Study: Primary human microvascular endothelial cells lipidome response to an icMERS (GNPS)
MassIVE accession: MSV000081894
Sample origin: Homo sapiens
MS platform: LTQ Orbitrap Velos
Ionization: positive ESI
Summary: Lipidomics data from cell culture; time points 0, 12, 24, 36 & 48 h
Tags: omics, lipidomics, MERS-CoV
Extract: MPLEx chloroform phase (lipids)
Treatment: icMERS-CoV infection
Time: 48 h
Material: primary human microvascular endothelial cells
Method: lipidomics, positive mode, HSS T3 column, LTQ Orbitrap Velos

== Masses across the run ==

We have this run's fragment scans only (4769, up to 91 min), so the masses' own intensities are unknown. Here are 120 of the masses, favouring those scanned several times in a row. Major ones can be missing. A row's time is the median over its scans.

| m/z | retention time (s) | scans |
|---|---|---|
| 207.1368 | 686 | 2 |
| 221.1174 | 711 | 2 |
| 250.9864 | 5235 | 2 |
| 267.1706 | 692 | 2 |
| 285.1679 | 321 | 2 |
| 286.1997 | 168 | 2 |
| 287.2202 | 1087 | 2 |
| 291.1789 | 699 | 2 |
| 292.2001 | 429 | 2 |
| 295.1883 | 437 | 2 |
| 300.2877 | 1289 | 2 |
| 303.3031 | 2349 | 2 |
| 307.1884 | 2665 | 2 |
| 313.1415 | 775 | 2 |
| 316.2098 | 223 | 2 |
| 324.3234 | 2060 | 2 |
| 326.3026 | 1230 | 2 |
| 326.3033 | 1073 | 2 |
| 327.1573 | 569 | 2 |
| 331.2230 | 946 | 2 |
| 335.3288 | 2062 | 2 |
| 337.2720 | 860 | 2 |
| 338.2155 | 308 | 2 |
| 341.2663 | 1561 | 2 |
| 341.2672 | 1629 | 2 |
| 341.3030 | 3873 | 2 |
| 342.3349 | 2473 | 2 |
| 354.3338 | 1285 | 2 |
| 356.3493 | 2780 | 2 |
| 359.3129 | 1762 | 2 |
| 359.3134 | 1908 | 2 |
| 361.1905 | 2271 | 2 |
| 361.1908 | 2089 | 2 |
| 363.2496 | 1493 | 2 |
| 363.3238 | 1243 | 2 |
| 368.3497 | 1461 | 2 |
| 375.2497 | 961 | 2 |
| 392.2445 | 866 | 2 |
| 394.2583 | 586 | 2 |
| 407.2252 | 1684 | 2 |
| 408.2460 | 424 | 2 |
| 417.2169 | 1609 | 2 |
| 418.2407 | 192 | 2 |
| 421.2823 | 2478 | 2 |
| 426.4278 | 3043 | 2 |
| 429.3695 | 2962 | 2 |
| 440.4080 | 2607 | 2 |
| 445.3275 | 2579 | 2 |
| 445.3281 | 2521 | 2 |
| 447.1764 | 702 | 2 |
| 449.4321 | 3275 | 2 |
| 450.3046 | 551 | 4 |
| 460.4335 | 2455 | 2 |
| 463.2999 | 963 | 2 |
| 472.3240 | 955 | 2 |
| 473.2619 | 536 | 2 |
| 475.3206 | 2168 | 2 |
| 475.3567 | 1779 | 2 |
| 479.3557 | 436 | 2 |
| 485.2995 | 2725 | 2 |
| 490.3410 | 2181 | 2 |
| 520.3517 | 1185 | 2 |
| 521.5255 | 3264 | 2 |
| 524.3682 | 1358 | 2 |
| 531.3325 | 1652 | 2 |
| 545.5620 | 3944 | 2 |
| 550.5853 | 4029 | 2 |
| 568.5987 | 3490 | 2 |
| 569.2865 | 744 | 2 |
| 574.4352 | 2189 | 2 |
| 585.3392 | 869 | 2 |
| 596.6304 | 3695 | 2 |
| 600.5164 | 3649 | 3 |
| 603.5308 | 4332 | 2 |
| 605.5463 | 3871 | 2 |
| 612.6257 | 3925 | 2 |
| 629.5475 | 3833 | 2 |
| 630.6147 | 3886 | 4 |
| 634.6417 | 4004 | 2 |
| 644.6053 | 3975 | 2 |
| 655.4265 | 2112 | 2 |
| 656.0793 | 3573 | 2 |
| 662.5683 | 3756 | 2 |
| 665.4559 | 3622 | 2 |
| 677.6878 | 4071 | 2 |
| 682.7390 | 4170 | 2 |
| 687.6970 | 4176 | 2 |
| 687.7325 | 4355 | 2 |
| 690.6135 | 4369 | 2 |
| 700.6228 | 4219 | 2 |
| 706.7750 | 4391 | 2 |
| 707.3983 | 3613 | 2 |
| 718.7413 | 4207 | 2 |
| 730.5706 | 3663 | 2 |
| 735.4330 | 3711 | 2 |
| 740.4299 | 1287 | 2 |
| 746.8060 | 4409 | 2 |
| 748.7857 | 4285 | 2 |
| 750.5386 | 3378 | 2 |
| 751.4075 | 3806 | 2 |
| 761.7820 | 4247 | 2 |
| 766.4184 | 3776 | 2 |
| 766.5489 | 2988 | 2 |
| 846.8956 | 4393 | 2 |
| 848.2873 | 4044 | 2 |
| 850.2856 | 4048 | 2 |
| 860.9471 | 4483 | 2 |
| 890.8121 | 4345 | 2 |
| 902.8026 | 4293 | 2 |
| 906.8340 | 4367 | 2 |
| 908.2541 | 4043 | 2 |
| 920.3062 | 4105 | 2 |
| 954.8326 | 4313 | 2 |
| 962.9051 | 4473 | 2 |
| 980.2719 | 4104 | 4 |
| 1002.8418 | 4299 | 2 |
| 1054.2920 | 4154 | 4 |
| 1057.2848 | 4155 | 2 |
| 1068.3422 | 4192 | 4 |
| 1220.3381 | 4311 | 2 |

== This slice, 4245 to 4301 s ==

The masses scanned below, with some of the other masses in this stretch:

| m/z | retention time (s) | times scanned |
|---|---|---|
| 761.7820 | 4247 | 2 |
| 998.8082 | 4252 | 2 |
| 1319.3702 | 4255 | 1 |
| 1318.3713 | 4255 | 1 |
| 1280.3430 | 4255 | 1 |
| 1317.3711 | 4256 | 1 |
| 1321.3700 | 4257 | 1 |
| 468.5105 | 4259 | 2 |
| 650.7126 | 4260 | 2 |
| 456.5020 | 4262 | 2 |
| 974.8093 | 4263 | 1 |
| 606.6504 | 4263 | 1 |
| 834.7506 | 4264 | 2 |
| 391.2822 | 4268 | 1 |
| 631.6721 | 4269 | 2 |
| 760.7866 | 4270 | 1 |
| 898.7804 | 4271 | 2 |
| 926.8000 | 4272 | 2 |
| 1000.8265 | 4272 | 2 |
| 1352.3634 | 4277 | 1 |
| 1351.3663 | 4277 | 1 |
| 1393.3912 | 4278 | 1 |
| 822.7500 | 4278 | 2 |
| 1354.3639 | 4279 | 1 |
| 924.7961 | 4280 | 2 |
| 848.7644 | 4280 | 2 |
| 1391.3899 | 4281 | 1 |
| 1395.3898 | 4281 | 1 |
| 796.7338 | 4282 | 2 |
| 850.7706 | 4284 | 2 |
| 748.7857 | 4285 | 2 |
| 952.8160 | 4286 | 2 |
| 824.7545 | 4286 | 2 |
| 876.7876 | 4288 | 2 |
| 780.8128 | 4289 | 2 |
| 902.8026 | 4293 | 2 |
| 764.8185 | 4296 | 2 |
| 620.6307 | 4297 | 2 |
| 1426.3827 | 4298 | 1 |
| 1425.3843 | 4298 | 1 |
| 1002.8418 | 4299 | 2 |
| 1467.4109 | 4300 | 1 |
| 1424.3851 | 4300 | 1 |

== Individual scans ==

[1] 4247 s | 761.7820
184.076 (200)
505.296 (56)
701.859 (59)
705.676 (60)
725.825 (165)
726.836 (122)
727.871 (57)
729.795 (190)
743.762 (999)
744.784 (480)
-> Ion formula probably C50H101N2O2+. Another ion of the same compound would help confirm this.

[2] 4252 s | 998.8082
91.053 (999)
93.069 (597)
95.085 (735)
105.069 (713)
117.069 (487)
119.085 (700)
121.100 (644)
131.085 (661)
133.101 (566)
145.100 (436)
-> Ion formula probably C65H108NO6+.
Peak formulas, by exact mass:
- 91.053 C7H7+
- 93.069 C7H9+
- 95.085 C7H11+
- 105.069 C8H9+
- 117.069 C9H9+
- 119.085 C9H11+
- 121.100 C9H13+
- 131.085 C10H11+
- 133.101 C10H13+
- 145.100 C11H13+

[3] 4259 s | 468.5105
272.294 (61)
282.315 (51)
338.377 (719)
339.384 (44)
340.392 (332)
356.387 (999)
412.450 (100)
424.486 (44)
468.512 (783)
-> Likely formula C31H66NO ([M]+, ion C31H66NO+). Confidence 0.85.
Peak formulas, by exact mass:
- 272.294 C17H38NO+ (loss of C14H28)
- 282.315 C19H40N+ (loss of C12H26O)
- 338.377 C23H48N+ (loss of C8H18O)
- 340.392 C23H50N+ (loss of C8H16O)
- 356.387 C23H50NO+ (loss of C8H16)
- 412.450 C27H58NO+ (loss of C4H8)
- 424.486 C29H62N+ (loss of C2H4O)
- 468.512 precursor

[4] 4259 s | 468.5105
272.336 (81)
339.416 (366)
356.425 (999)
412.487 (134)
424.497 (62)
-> The ion is C31H66NO+. This scan alone may not settle the call.

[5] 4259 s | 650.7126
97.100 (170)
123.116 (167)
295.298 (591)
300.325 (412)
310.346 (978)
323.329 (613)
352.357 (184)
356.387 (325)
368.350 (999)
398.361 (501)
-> Ion formula probably C44H92NO+. This scan alone may not settle the call. Confidence 0.69.
Peak formulas, by exact mass:
- 97.100 C7H13+
- 123.116 C9H15+
- 295.298 C20H39O+
- 300.325 C19H42NO+
- 310.346 C21H44N+
- 323.329 C22H43O+
- 356.387 C23H50NO+

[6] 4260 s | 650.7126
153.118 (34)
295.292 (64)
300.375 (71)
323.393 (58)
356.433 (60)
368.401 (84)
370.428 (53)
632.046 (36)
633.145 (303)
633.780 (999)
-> Ion formula probably C44H92NO+. This scan alone may not settle the call.

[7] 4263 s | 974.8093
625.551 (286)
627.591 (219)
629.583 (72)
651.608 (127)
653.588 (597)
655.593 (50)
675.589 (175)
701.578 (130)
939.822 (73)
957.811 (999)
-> Ion formula probably C63H108NO6+. This scan alone may not settle the call. Confidence 0.81.
Peak formulas, by exact mass:
- 625.551 C42H73O3+
- 627.591 C39H79O5+
- 629.583 C42H77O3+
- 653.588 C47H75N+•
- 675.589 C43H79O5+
- 957.811 C63H107NO5+•

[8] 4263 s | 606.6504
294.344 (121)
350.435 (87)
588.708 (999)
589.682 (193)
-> Reads as inorganic or metal-containing ion. This scan alone may not settle the call. Confidence 0.78.

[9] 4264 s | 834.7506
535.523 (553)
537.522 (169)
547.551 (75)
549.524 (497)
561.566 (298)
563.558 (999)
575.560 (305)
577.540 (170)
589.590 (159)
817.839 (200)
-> The ion is C52H100NO6+. Confidence 0.91. Class: Glycerolipids. This scan alone may not settle the call.
Peak formulas, by exact mass:
- 537.522 C35H69O3+
- 549.524 C36H69O3+
- 589.590 C40H77O2+

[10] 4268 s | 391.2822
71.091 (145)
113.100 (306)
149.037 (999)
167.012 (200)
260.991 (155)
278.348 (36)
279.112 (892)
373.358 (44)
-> Ion formula probably C24H39O4+. Some main peaks are unassigned, so the spectrum may be mixed.

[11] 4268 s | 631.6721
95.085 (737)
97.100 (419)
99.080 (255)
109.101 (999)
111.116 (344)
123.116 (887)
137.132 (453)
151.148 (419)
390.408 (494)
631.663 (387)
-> Ion formula probably C44H87O+. Confidence 0.59.
Peak formulas, by exact mass:
- 95.085 C7H11+
- 97.100 C7H13+
- 99.080 C6H11O+
- 109.101 C8H13+
- 111.116 C8H15+
- 123.116 C9H15+
- 137.132 C10H17+
- 151.148 C11H19+

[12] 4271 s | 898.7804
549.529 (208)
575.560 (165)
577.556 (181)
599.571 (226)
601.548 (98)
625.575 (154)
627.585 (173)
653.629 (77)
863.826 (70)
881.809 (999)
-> Ion formula probably C57H104NO6+.

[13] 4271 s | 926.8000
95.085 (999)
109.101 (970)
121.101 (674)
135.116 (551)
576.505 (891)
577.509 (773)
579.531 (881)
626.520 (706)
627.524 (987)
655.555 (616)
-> Ion formula probably C59H106NO6+.

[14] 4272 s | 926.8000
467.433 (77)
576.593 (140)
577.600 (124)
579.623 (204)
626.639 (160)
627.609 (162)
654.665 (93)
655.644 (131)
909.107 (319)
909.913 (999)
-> Ion formula probably C59H106NO6+. The selected precursor is its M+2 isotope peak.

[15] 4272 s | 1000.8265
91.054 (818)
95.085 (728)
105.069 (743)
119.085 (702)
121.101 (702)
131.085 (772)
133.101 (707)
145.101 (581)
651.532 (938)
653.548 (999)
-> Level 3: TG 62:10 | C65H106O6 | [M+NH4]+.
Peak formulas, by exact mass:
- 91.054 C7H7+
- 95.085 C7H11+
- 105.069 C8H9+
- 119.085 C9H11+
- 121.101 C9H13+
- 131.085 C10H11+
- 133.101 C10H13+
- 145.101 C11H13+
- 651.532 C43H71O4+
- 653.548 C43H73O4+

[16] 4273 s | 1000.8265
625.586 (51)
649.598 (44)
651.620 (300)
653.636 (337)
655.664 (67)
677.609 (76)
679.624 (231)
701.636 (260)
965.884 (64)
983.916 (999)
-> Ion formula probably C65H110NO6+.

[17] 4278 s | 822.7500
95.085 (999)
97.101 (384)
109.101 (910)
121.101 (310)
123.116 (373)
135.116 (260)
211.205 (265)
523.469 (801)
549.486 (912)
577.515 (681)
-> triacylglycerol; TG 48:1; C51H96O6; [M+NH4]+. Sum composition; the individual chains are not resolved.
Peak formulas, by exact mass:
- 95.085 C7H11+
- 97.101 C7H13+
- 109.101 C8H13+
- 121.101 C9H13+
- 123.116 C9H15+
- 135.116 C10H15+
- 211.205 C14H27O+
- 523.469 C33H63O4+
- 549.486 C35H65O4+
- 577.515 C37H69O4+

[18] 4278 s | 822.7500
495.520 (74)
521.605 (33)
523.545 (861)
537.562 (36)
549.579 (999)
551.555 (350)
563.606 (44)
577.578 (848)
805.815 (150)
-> Ion formula probably C51H100NO6+. Confidence 0.80.

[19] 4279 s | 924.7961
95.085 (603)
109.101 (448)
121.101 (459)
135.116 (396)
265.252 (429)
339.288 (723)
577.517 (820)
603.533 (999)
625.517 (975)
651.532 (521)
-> Level 3: TG 56:6 | C59H102O6 | [M+NH4]+.
Peak formulas, by exact mass:
- 95.085 C7H11+
- 109.101 C8H13+
- 121.101 C9H13+
- 135.116 C10H15+
- 265.252 C18H33O+
- 339.288 C21H39O3+
- 577.517 C37H69O4+
- 603.533 C39H71O4+
- 625.517 C41H69O4+
- 651.532 C43H71O4+

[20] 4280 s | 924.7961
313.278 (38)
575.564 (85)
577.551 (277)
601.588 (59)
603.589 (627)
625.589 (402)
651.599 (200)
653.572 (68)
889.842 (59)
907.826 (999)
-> Ion formula probably C59H106NO6+.

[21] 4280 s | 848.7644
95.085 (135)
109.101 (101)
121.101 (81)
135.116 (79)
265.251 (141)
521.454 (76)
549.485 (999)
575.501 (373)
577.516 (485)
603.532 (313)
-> triacylglycerol; TG 50:2; C53H98O6; [M+NH4]+. Only the total of carbons and double bonds is known.
Peak formulas, by exact mass:
- 95.085 C7H11+
- 109.101 C8H13+
- 121.101 C9H13+
- 135.116 C10H15+
- 265.251 C18H33O+
- 521.454 C33H61O4+
- 549.485 C35H65O4+
- 575.501 C37H67O4+
- 577.516 C37H69O4+
- 603.532 C39H71O4+

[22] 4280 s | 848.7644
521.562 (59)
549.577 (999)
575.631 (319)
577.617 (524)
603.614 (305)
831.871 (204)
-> Ion formula probably C53H102NO6+.

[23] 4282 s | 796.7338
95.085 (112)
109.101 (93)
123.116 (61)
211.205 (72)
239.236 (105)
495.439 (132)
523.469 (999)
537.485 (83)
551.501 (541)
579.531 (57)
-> Level 3: TG 46:0 | C49H94O6 | [M+NH4]+.
Peak formulas, by exact mass:
- 95.085 C7H11+
- 109.101 C8H13+
- 123.116 C9H15+
- 211.205 C14H27O+
- 239.236 C16H31O+
- 495.439 C31H59O4+
- 523.469 C33H63O4+
- 537.485 C34H65O4+
- 551.501 C35H67O4+
- 579.531 C37H71O4+

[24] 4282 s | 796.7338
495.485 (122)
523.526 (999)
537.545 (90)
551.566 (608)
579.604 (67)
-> The ion is C49H98NO6+. This scan alone may not settle the call.

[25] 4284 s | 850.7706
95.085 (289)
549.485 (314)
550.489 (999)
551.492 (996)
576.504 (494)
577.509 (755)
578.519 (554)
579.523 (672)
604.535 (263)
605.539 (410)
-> Ion formula probably C53H102NO6+. The selected precursor is its M+2 isotope peak.

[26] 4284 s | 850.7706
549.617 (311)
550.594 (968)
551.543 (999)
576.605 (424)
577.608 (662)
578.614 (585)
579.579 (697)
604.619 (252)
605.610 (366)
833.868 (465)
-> Ion formula probably C53H102NO6+. The selected precursor is its M+2 isotope peak.

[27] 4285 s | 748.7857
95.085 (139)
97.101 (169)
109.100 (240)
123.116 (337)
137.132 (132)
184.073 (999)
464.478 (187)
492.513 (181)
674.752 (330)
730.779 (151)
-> By mass alone: 137.132 C10H17+, 123.116 C9H15+, 109.100 C8H13+, 97.101 C7H13+, 95.085 C7H11+.

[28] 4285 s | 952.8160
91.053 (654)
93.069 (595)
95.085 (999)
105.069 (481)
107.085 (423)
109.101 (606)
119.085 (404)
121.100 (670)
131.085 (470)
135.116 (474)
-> Ion formula probably C61H108NO6+.

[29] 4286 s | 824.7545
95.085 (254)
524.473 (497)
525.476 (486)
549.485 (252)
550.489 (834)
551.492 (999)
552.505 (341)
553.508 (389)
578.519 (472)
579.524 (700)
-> Ion formula probably C51H100NO6+. The selected precursor is its M+2 isotope peak.

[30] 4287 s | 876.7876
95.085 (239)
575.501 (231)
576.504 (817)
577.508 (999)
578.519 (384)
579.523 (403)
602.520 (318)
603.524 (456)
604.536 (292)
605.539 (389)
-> By mass alone: 95.085 C7H11+.

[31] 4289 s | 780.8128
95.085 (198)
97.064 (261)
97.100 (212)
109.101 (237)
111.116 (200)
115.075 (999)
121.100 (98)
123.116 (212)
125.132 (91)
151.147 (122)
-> By mass alone: 151.147 C11H19+, 125.132 C9H17+, 123.116 C9H15+, 121.100 C9H13+, 115.075 C6H11O2+, 111.116 C8H15+, 109.101 C8H13+, 97.100 C7H13+, 97.064 C6H9O+, 95.085 C7H11+.

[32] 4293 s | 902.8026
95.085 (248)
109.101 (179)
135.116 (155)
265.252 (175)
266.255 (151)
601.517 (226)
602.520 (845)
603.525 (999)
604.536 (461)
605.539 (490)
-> By mass alone: 135.116 C10H15+, 109.101 C8H13+, 95.085 C7H11+.

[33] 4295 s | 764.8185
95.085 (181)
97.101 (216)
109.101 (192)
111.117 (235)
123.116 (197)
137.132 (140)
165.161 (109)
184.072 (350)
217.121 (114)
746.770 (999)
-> By mass alone: 137.132 C10H17+, 123.116 C9H15+, 111.117 C8H15+, 109.101 C8H13+, 97.101 C7H13+, 95.085 C7H11+.

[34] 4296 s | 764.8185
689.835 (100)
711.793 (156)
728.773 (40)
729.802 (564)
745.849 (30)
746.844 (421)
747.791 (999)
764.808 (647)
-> Ion formula probably C51H106NO2+. This scan alone may not settle the call. Confidence 0.73.
Peak formulas, by exact mass:
- 747.791 C51H103O2+ (loss of NH3)

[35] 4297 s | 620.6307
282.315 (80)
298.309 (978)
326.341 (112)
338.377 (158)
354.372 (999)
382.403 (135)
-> The ion is C41H82NO2+. Confidence 0.97.
Peak formulas, by exact mass:
- 282.315 C19H40N+
- 298.309 C19H40NO+
- 326.341 C21H44NO+
- 338.377 C23H48N+
- 354.372 C23H48NO+
- 382.403 C25H52NO+

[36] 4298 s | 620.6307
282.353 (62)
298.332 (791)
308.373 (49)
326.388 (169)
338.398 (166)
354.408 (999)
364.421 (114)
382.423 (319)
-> The ion is C41H82NO2+. This scan alone may not settle the call.

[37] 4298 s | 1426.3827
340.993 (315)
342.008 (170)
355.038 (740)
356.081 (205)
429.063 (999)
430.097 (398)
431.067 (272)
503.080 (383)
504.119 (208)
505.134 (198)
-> Reads as siloxane background ion. This scan alone may not settle the call. Confidence 0.93.

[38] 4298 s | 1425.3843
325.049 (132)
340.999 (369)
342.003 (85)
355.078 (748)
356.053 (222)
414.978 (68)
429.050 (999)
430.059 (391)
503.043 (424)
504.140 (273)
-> Reads as siloxane background ion. This scan alone may not settle the call. Confidence 0.93.

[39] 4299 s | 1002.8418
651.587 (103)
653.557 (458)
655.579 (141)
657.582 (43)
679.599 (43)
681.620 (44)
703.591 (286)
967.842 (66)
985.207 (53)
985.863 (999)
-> Ion formula probably C65H112NO6+. This scan alone may not settle the call. Some main peaks are unassigned, so the spectrum may be mixed.

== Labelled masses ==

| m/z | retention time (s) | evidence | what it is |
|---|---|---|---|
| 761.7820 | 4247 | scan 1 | tentatively C50H101N2O2+ |
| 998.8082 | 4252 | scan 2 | tentatively C65H108NO6+ |
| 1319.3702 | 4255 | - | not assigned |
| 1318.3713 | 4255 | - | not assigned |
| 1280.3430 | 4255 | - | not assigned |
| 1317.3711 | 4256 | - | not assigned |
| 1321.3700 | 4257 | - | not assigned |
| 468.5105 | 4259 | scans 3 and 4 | probably C31H66NO [M]+ |
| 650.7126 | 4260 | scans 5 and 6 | tentatively C44H92NO+ |
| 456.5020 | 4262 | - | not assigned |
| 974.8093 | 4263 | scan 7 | tentatively C63H108NO6+ |
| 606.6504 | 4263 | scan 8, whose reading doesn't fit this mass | not assigned |
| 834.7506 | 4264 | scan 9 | probably C52H100NO6+ |
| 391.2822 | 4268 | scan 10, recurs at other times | tentatively C24H39O4+ (the spectrum may be mixed) (perhaps background, or a peak's tail) |
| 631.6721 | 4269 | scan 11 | tentatively C44H87O+ |
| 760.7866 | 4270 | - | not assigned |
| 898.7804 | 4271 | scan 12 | tentatively C57H104NO6+ |
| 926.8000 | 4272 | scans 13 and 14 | perhaps an isotope peak of C59H106NO6+ |
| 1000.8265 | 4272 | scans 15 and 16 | TG 62:10, C65H106O6 [M+NH4]+ |
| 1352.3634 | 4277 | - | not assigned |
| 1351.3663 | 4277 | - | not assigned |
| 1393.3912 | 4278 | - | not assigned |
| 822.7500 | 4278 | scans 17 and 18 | TG 48:1, C51H96O6 [M+NH4]+ |
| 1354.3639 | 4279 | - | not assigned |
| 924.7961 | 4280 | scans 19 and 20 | TG 56:6, C59H102O6 [M+NH4]+ |
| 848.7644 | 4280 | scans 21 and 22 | TG 50:2, C53H98O6 [M+NH4]+ |
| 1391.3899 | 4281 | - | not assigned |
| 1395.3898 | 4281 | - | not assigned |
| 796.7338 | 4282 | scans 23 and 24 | TG 46:0, C49H94O6 [M+NH4]+ |
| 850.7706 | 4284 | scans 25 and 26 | perhaps an isotope peak of C53H102NO6+ |
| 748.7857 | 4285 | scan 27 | not assigned |
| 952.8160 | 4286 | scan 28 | perhaps an isotope peak of C61H108NO6+ |
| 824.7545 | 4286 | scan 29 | perhaps an isotope peak of C51H100NO6+ |
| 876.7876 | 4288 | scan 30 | not assigned |
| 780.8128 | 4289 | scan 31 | not assigned |
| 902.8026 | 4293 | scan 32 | not assigned |
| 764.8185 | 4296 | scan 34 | tentatively C51H106NO2+ |
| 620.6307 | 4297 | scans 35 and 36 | C41H82NO2+ |
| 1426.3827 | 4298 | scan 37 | probably a siloxane background ion |
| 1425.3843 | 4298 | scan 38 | probably a siloxane background ion |
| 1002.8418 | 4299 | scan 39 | tentatively C65H112NO6+ (the spectrum may be mixed) |
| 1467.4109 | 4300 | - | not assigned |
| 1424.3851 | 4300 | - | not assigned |